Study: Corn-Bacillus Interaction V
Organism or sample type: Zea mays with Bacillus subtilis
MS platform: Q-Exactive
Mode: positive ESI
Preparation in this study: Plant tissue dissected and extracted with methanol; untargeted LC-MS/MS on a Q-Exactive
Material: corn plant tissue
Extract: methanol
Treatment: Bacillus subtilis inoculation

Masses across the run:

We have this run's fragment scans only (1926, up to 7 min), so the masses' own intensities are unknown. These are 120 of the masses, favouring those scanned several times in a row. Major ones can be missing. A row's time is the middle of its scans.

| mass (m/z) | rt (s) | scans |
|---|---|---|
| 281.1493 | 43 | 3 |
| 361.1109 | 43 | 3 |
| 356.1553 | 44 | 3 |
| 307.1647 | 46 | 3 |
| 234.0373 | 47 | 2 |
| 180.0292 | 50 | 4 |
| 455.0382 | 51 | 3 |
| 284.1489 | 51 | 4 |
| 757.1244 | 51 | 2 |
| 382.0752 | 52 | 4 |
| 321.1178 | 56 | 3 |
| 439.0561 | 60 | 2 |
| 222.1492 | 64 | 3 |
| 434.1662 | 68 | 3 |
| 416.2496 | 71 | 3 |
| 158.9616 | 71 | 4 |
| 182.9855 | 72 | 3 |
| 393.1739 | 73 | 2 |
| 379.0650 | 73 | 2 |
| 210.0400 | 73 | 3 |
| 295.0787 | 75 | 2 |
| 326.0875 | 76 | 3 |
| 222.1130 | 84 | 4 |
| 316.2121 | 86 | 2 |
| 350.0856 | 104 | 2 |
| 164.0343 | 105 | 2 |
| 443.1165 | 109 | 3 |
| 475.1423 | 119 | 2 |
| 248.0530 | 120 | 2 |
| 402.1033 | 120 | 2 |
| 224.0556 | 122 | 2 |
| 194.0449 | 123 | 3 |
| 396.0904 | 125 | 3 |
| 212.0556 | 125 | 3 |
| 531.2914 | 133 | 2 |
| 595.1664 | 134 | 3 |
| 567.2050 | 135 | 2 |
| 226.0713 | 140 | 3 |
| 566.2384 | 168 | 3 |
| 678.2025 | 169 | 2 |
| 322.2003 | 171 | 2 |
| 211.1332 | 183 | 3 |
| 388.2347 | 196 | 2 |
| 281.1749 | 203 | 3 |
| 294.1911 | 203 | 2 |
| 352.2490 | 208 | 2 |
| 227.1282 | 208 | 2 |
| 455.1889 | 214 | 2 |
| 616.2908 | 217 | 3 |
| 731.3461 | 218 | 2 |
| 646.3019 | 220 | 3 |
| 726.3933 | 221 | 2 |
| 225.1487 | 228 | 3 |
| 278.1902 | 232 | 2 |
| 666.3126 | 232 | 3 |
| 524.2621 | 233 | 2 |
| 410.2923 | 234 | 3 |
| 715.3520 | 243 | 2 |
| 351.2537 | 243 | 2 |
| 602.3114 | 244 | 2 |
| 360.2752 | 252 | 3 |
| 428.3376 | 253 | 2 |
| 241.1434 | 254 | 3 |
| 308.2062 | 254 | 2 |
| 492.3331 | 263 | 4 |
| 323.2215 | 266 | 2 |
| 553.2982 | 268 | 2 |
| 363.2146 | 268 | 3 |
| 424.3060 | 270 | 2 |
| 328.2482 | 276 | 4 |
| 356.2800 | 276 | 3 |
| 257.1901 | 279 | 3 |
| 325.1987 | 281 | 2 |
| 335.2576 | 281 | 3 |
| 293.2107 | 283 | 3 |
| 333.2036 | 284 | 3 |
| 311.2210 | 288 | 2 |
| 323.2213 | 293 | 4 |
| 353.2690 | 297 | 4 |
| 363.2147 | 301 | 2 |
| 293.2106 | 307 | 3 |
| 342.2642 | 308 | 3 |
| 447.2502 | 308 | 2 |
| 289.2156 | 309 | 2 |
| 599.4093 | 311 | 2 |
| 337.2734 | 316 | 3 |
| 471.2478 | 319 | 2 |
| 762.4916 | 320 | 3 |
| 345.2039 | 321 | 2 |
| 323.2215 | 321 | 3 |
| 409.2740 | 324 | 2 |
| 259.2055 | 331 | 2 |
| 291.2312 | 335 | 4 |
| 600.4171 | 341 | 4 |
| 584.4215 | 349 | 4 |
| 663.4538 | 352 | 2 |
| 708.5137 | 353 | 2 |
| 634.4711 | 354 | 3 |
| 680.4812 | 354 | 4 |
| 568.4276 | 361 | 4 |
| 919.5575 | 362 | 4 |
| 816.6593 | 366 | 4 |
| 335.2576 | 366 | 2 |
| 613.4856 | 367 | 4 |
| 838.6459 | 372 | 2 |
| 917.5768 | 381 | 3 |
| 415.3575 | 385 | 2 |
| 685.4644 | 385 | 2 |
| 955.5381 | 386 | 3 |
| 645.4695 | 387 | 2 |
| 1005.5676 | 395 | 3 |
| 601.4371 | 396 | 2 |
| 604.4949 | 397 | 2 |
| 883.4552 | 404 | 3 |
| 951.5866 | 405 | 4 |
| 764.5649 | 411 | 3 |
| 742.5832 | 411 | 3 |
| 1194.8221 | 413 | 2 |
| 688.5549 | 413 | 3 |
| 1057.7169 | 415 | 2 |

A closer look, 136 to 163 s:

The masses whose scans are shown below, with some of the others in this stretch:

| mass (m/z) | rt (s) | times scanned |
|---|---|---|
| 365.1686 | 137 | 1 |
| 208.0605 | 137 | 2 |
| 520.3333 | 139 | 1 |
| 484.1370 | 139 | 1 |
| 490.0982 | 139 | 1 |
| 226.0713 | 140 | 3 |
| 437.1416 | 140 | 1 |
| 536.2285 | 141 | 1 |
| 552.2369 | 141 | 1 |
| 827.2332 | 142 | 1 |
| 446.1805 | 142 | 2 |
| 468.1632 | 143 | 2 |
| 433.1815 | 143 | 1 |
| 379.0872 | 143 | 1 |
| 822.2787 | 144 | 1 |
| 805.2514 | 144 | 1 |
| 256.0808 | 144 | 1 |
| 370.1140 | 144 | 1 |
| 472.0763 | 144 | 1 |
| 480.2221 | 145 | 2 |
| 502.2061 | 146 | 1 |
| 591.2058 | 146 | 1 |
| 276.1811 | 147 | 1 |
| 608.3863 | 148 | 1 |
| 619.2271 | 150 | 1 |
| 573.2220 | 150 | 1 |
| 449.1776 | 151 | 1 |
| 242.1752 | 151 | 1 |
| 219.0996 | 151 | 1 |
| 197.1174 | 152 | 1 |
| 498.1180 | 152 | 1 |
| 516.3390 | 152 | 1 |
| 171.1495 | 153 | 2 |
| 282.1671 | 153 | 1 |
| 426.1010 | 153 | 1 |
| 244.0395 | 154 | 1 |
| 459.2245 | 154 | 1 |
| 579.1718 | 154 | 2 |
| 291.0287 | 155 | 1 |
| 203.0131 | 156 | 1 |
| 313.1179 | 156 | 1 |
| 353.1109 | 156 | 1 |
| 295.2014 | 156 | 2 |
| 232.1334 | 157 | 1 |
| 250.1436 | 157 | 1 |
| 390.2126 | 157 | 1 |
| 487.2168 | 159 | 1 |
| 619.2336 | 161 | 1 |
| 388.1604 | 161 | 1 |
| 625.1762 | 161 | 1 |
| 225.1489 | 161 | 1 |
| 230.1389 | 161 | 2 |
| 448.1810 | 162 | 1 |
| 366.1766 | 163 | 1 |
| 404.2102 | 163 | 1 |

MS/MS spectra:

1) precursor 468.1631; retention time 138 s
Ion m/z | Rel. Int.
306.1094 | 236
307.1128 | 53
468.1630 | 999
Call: Ion C23H27NNaO8+, likely [M+Na]+ of C23H27NO8; structure open. A better scan would help confirm this.
Assigned peaks: 468.1630 = precursor | 306.1094 = C17H17NNaO3+ (loss of C6H10O5)
Ranked candidates for C23H27NO8 [M+Na]+: O=C(C=Cc1ccc(OC2OC(CO)C(O)C(O)C2O)cc1)NCCc1ccc(O)cc1 0.17 | O=C(C=Cc1ccc(O)cc1)NCCc1ccc(OC2OC(CO)C(O)C(O)C2O)cc1 0.12 | O=C(c1ccc(-c2ccc(OC3OC(CO)C(O)C(O)C3O)cc2)cc1)N1CCOCC1 0.04 | not listed 0.67

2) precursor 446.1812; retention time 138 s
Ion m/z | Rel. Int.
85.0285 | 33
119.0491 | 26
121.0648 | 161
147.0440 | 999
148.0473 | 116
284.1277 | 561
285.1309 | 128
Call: Appears at about the same time as scan 1, and the two masses fit one molecule, C23H27NO8, as [M+Na]+ there and [M+H]+ here. [M+H]+ of C23H27NO8; a weak lead is O=C(C=Cc1ccc(OC2OC(CO)C(O)C(O)C2O)cc1)NCCc1ccc(O)cc1 or something close to it. Likely class: Organooxygen compounds.
Assigned peaks: 284.1277 = C17H18NO3+ (loss of C6H10O5) | 147.0440 = C9H7O2+ | 121.0648 = C8H9O+

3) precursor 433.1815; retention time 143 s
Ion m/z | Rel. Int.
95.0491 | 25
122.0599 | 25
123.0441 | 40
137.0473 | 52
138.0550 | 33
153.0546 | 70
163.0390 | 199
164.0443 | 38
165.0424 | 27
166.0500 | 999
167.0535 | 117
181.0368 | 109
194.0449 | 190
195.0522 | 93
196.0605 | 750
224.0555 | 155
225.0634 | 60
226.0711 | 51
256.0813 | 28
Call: Ion C18H29N2O10+, likely [M+NH4]+ of C18H25NO10; structure open.
Assigned peaks: 226.0711 = C10H12NO5+ | 224.0555 = C10H10NO5+ | 196.0605 = C9H10NO4+ | 194.0449 = C9H8NO4+ | 181.0368 = C8H7NO4+• | 166.0500 = C8H8NO3+ | 163.0390 = C9H7O3+ | 153.0546 = C8H9O3+ | 123.0441 = C7H7O2+

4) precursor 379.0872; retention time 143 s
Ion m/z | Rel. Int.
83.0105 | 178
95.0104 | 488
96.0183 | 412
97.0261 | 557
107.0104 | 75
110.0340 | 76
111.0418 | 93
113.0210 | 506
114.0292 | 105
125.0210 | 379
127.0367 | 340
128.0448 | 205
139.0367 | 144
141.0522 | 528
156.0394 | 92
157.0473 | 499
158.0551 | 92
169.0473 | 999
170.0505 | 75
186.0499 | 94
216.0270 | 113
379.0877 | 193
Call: Low-mass fragments fit 110.0340 C4H4N3O+, 96.0183 C3H2N3O+. No formula scored well. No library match.

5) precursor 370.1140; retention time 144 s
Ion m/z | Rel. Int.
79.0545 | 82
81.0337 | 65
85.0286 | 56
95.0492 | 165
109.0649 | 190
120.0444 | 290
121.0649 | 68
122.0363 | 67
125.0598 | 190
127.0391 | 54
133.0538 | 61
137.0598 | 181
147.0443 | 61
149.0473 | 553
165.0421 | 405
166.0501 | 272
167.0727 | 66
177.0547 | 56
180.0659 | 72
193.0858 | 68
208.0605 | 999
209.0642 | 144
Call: Ion C16H20NO9+, likely [M+H]+ of C16H19NO9; structure open.
Assigned peaks: 208.0605 = C10H10NO4+ (loss of C6H10O5) | 193.0858 = C11H13O3+ (loss of C5H7NO6) | 180.0659 = C9H10NO3+ (loss of C7H10O6) | 177.0547 = C10H9O3+ (loss of C6H11NO6) | 166.0501 = C8H8NO3+ | 165.0421 = C8H7NO3+• | 149.0473 = C8H7NO2+• | 147.0443 = C9H7O2+ | 137.0598 = C8H9O2+ | 127.0391 = C6H7O3+ | 125.0598 = C7H9O2+ | 121.0649 = C8H9O+ | 120.0444 = C7H6NO+ | 109.0649 = C7H9O+ | 95.0492 = C6H7O+ | 85.0286 = C4H5O2+ | 81.0337 = C5H5O+ | 79.0545 = C6H7+

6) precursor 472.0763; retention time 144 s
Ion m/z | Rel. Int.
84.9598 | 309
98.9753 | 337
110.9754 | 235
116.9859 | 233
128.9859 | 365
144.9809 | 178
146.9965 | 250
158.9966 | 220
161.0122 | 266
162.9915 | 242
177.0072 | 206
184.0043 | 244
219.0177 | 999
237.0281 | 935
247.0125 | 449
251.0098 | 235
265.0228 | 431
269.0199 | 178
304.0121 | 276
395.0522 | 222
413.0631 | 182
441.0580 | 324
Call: Reads as metal adduct ion.

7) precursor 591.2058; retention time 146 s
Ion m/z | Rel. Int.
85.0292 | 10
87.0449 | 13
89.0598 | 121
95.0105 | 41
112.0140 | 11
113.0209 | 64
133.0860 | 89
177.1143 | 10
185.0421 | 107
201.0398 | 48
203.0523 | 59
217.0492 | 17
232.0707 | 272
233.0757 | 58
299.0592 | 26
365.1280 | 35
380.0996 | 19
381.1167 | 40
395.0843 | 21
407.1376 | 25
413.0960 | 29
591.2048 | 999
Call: Ion C27H36NaO13+, likely [M+Na]+ of C27H36O13; structure open.
Assigned peaks: 591.2048 = precursor | 395.0843 = C14H19O13+ (loss of C13H17Na) | 365.1280 = C11H25O13+ | 232.0707 = C11H13NaO4+• | 217.0492 = C12H9O4+ | 203.0523 = C6H12NaO6+ | 201.0398 = C8H9O6+ | 185.0421 = C6H10NaO5+ | 113.0209 = C3H6NaO3+ | 95.0105 = C3H4NaO2+ | 89.0598 = C4H9O2+ | 87.0449 = C4H7O2+
Ranked candidates for C27H36O13 [M+Na]+: Citrusin B, COc1cc(C(O)C(CO)Oc2c(OC)cc(C=CCO)cc2OC)ccc1OC1OC(CO)C(O)C(O)C1O 0.06 | COc1cc(C(O)C(COC2OC(CO)C(O)C(O)C2O)Oc2c(OC)cc(C=CCO)cc2OC)ccc1O 0.05 | Guaiacylglycerol beta-sinapyl ether 7-O-glucoside, COc1cc(C(OC2OC(CO)C(O)C(O)C2O)C(CO)Oc2c(OC)cc(C=CCO)cc2OC)ccc1O 0.05 | not listed 0.84

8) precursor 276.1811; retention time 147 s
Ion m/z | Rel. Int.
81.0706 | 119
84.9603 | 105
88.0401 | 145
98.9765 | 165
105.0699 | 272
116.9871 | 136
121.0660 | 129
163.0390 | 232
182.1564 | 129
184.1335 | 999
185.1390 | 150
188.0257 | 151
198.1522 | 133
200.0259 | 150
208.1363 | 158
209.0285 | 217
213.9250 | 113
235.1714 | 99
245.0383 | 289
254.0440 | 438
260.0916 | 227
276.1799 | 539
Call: Ion C13H26NO5+, likely [M+H]+ of C13H25NO5; structure open. Much of the strong signal is not assigned to this ion.

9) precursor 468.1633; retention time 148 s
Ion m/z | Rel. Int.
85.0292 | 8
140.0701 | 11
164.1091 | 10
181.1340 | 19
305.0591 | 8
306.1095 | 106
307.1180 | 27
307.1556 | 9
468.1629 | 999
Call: Appears at about the same time as scan 2, and together they fit one molecule, C23H27NO8, as [M+H]+ there and [M+Na]+ here. That would make the ion C23H27NNaO8+.
Assigned peaks: 468.1629 = precursor | 307.1556 = C17H23O5+ (loss of C6H4NNaO3) | 307.1180 = C16H19O6+ (loss of C7H8NNaO2) | 306.1095 = C17H17NNaO3+ (loss of C6H10O5) | 140.0701 = C7H10NO2+ | 85.0292 = C4H5O2+
Ranked candidates for C23H27NO8 [M+Na]+: O=C(C=Cc1ccc(OC2OC(CO)C(O)C(O)C2O)cc1)NCCc1ccc(O)cc1 0.24 | O=C(C=Cc1ccc(O)cc1)NCCc1ccc(OC2OC(CO)C(O)C(O)C2O)cc1 0.17 | O=C(c1ccc(-c2ccc(OC3OC(CO)C(O)C(O)C3O)cc2)cc1)N1CCOCC1 0.06 | O=C(C=Cc1ccc(O)c(OC2OC(CO)C(O)C(O)C2O)c1)NCCc1ccccc1 (in silico) 0.03 | not listed 0.50

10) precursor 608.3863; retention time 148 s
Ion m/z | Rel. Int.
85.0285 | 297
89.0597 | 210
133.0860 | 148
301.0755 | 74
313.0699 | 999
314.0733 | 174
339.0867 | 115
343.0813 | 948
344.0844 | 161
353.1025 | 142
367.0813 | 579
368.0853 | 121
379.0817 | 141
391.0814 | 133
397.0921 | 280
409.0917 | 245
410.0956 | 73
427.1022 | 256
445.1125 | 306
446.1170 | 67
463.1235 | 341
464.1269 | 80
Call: Tentative composition C26H58NO14+. A better scan would help confirm this. Much of the strong signal is not assigned to this ion.

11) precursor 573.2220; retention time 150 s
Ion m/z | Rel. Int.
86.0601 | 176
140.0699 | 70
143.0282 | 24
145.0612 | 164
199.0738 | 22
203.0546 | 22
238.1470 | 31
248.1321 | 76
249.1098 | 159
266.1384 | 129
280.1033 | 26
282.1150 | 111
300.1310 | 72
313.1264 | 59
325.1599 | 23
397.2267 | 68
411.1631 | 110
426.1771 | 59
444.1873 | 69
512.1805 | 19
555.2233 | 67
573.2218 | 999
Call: Low-mass fragments fit 86.0601 C4H8NO+. No formula scored well. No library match.

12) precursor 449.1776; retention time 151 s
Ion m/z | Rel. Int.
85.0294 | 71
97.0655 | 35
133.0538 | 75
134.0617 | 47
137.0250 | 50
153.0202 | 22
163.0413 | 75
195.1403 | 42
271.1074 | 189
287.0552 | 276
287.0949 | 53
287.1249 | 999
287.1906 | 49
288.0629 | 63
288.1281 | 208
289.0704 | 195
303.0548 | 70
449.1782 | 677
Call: Ion C21H30NaO9+, likely [M+Na]+ of C21H30O9; structure open. A better scan would help confirm this.
Assigned peaks: 449.1782 = precursor | 287.1249 = C15H20NaO4+ (loss of C6H10O5)

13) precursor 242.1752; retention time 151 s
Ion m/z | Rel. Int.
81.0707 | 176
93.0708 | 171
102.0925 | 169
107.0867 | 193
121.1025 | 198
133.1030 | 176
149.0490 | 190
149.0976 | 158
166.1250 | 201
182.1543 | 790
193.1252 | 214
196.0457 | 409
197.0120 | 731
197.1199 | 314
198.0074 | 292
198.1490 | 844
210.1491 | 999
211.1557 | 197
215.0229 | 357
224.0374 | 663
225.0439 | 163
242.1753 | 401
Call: Ion C13H24NO3+, likely [M+H]+ of C13H23NO3; structure open.

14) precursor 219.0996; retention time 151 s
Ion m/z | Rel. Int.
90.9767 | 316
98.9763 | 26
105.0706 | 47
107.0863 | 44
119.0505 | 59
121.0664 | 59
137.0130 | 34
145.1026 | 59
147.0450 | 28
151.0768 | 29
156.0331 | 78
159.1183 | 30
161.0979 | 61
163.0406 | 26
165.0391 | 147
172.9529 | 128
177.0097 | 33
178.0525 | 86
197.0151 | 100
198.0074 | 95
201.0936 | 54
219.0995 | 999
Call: Composition C11H16NaO3+; not identified further. Another ion of the same compound would help confirm this.

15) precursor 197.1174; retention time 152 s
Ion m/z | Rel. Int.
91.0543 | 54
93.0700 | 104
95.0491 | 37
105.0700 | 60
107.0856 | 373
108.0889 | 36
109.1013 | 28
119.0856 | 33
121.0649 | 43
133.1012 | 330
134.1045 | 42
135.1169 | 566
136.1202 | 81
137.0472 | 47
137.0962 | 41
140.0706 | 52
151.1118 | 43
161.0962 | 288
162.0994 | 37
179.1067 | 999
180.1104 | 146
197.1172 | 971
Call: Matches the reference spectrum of Loliolide. Formula C11H16O3, ion [M+H]+, structure CC1(C)CC(O)CC2(C)OC(=O)C=C12.
Assigned peaks: 197.1172 = precursor | 179.1067 = C11H15O2+ (loss of H2O) | 161.0962 = C11H13O+ (loss of 2 H2O) | 151.1118 = C10H15O+ (loss of CH2O2) | 137.0962 = C9H13O+ (loss of C2H4O2) | 135.1169 = C10H15+ (loss of CH2O3) | 121.0649 = C8H9O+ (loss of C3H8O2) | 119.0856 = C9H11+ (loss of C2H6O3) | 109.1013 = C8H13+ (loss of C3H4O3) | 107.0856 = C8H11+ (loss of C3H6O3) | 105.0700 = C8H9+ (loss of C3H8O3) | 95.0491 = C6H7O+ (loss of C5H10O2) | 93.0700 = C7H9+ (loss of C4H8O3) | 91.0543 = C7H7+ (loss of C4H10O3)

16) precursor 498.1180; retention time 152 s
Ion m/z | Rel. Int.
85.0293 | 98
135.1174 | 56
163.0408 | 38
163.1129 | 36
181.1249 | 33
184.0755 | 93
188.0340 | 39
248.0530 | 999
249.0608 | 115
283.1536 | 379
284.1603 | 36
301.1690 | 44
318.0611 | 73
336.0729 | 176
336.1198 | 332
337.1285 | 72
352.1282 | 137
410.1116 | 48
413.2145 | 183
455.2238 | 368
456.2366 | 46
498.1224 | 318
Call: Tentative composition C19H25NNaO13+.
Assigned peaks: 498.1224 = precursor | 337.1285 = C17H21O7+ (loss of C2H4NNaO6) | 336.0729 = C15H14NO8+ | 283.1536 = C15H23O5+ | 249.0608 = C9H13O8+ | 248.0530 = C10H11NNaO5+ | 184.0755 = C12H10NO+ | 135.1174 = C10H15+ | 85.0293 = C4H5O2+

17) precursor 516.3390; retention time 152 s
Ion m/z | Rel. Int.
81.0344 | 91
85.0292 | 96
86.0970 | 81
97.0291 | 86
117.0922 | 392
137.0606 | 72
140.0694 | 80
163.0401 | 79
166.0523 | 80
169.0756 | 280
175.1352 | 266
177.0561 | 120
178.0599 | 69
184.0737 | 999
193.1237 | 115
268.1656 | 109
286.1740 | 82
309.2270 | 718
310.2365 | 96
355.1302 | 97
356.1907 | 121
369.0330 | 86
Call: Low-mass fragments fit 137.0606 C8H9O2+, 97.0291 C5H5O2+, 86.0970 C5H12N+, 85.0292 C4H5O2+, 81.0344 C5H5O+. No formula scored well. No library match.

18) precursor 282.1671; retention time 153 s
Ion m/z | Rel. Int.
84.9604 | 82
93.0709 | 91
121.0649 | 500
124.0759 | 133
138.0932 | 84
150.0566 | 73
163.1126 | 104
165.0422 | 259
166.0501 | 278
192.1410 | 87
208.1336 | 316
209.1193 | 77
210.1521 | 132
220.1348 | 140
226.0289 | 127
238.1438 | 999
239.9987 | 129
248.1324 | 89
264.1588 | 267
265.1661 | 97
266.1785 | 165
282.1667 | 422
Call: Tentative composition C13H25NNaO4+. Another ion of the same compound would help confirm this.

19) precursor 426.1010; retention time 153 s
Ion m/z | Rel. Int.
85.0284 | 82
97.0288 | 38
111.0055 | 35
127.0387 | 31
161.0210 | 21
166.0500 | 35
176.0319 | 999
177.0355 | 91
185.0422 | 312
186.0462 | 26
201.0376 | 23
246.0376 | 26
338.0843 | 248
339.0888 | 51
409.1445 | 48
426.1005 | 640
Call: Ion C16H21NNaO11+, likely [M+Na]+ of C16H21NO11; structure open.
Assigned peaks: 426.1005 = precursor | 338.0843 = C13H17NNaO8+ (loss of C3H4O3) | 185.0422 = C6H10NaO5+ | 176.0319 = C7H7NNaO3+ | 85.0284 = C4H5O2+

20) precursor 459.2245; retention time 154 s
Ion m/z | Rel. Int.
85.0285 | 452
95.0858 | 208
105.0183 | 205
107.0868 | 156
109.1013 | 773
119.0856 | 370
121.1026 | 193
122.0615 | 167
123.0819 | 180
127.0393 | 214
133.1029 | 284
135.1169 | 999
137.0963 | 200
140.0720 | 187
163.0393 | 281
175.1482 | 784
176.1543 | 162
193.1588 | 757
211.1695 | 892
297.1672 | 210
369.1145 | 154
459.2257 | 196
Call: [M+H]+ of C22H34O10; a weak lead is CC1=CC(=O)CC(C)(C)C1CCC(C)OC1OC(COC(=O)CC(=O)O)C(O)C(O)C1O or something close to it.
Assigned peaks: 459.2257 = precursor | 211.1695 = C13H23O2+ | 193.1588 = C13H21O+ | 175.1482 = C13H19+ | 163.0393 = C9H7O3+ | 137.0963 = C9H13O+ | 135.1169 = C10H15+ | 127.0393 = C6H7O3+ | 119.0856 = C9H11+ | 109.1013 = C8H13+ | 105.0183 = C3H5O4+ | 95.0858 = C7H11+ | 85.0285 = C4H5O2+

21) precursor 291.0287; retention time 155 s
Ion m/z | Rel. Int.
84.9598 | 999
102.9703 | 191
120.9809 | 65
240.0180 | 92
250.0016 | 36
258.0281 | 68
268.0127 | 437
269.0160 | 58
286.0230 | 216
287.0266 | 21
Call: Probably not a sample metabolite as such: calcium adduct ion, CaC11H11N2O5+.

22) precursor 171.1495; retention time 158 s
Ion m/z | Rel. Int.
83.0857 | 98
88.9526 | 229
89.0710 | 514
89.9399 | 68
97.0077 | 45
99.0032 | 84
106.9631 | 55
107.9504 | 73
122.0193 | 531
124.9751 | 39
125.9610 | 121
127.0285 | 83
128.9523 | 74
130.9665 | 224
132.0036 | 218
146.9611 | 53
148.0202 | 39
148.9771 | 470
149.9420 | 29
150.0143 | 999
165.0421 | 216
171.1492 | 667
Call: Tentative composition C9H19N2O+. The call may need more than this one scan. Much of the strong signal is not assigned to this ion.

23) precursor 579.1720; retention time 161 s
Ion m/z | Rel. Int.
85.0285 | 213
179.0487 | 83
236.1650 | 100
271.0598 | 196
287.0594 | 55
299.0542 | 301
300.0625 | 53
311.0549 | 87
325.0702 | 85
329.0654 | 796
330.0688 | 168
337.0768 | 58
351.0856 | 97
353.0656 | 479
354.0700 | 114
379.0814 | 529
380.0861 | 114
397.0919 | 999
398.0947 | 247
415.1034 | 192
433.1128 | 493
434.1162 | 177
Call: [M+H]+ of C27H30O14; a weak lead is CC1OC(OC2C(c3c(O)cc4oc(-c5ccc(O)c(O)c5)cc(=O)c4c3O)OC(C)C(O)C2O)C(O)C(O)C1O or something close to it.
Assigned peaks: 433.1128 = C21H21O10+ (loss of C6H10O4) | 415.1034 = C21H19O9+ (loss of C6H12O5) | 397.0919 = C21H17O8+ (loss of C6H14O6) | 353.0656 = C19H13O7+ | 351.0856 = C20H15O6+ | 337.0768 = C12H17O11+ | 329.0654 = C17H13O7+ | 325.0702 = C18H13O6+ | 311.0549 = C17H11O6+ | 299.0542 = C16H11O6+ | 287.0594 = C8H15O11+ | 271.0598 = C15H11O5+ | 179.0487 = C13H7O+ | 85.0285 = C4H5O2+
Ranked candidates for C27H30O14 [M+H]+: CC1OC(OC2C(c3c(O)cc4oc(-c5ccc(O)c(O)c5)cc(=O)c4c3O)OC(C)C(O)C2O)C(O)C(O)C1O 0.11 | not listed 0.89

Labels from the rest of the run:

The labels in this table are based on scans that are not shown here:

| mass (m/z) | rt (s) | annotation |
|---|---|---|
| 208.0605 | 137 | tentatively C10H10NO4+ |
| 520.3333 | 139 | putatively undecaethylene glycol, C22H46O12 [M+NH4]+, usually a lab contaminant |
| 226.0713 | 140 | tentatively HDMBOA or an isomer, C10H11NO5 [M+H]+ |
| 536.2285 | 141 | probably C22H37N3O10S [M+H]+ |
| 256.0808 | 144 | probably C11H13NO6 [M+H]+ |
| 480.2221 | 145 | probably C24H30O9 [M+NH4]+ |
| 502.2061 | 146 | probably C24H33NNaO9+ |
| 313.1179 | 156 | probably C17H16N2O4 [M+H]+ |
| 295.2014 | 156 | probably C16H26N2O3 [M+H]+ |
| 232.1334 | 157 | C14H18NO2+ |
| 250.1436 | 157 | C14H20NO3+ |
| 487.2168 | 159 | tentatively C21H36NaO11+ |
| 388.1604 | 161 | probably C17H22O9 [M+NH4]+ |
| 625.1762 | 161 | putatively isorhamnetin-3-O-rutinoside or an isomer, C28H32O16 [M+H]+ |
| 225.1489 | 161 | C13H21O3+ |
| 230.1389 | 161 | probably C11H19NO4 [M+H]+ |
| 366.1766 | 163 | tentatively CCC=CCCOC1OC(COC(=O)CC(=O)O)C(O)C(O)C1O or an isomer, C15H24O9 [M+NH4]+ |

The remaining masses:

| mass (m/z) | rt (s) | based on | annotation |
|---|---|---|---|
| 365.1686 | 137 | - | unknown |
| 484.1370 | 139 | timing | probably [M+K]+ of the molecule that gives 446.1805 (C23H27NO8) |
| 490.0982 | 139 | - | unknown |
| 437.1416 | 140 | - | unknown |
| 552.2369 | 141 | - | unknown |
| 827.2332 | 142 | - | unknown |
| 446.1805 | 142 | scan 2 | tentatively O=C(C=Cc1ccc(OC2OC(CO)C(O)C(O)C2O)cc1)NCCc1ccc(O)cc1 or an isomer, C23H27NO8 [M+H]+ |
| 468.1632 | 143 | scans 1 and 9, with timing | probably [M+Na]+ of the molecule that gives 446.1805 (C23H27NO8) |
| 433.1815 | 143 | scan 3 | probably C18H25NO10 [M+NH4]+ |
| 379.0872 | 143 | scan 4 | unknown |
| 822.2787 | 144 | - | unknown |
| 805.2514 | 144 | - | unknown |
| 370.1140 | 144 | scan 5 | probably C16H19NO9 [M+H]+ |
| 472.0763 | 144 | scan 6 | probably a metal adduct ion |
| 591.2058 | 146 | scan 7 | probably C27H36O13 [M+Na]+ |
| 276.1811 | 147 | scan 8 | probably C13H25NO5 [M+H]+ (the spectrum may be mixed) |
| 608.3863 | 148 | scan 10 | tentatively C26H58NO14+ (the spectrum may be mixed) |
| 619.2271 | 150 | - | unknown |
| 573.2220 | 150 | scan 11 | unknown |
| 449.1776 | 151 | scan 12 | probably C21H30O9 [M+Na]+ |
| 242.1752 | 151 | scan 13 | probably C13H23NO3 [M+H]+ |
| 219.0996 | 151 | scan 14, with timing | probably [M+Na]+ of the molecule that gives 197.1174 (putatively Loliolide) |
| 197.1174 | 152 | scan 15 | putatively Loliolide, C11H16O3 [M+H]+ |
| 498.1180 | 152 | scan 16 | tentatively C19H25NNaO13+ |
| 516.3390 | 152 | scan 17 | unknown |
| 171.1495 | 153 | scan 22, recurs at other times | tentatively C9H19N2O+ (the spectrum may be mixed) (perhaps background, or a peak's tail) |
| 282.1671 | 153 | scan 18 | tentatively C13H25NNaO4+ |
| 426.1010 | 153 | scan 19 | probably C16H21NO11 [M+Na]+ |
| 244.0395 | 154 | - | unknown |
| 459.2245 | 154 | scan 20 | tentatively CC1=CC(=O)CC(C)(C)C1CCC(C)OC1OC(COC(=O)CC(=O)O)C(O)C(O)C1O or an isomer, C22H34O10 [M+H]+ |
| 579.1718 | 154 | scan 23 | tentatively CC1OC(OC2C(c3c(O)cc4oc(-c5ccc(O)c(O)c5)cc(=O)c4c3O)OC(C)C(O)C2O)C(O)C(O)C1O or an isomer, C27H30O14 [M+H]+ |
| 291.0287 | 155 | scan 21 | probably a calcium adduct ion |
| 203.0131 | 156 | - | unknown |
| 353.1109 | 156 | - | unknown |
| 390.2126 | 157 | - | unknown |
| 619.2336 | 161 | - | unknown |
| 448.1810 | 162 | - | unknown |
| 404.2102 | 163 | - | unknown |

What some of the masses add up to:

- At 142 s, 3 masses probably come from one molecule, tentatively O=C(C=Cc1ccc(OC2OC(CO)C(O)C(O)C2O)cc1)NCCc1ccc(O)cc1 or an isomer (C23H27NO8): 446.1805 [M+H]+, 468.1632 [M+Na]+ and 484.1370 [M+K]+.
- At 152 s, 2 masses probably come from one molecule, putatively Loliolide (C11H16O3): 197.1174 [M+H]+ and 219.0996 [M+Na]+.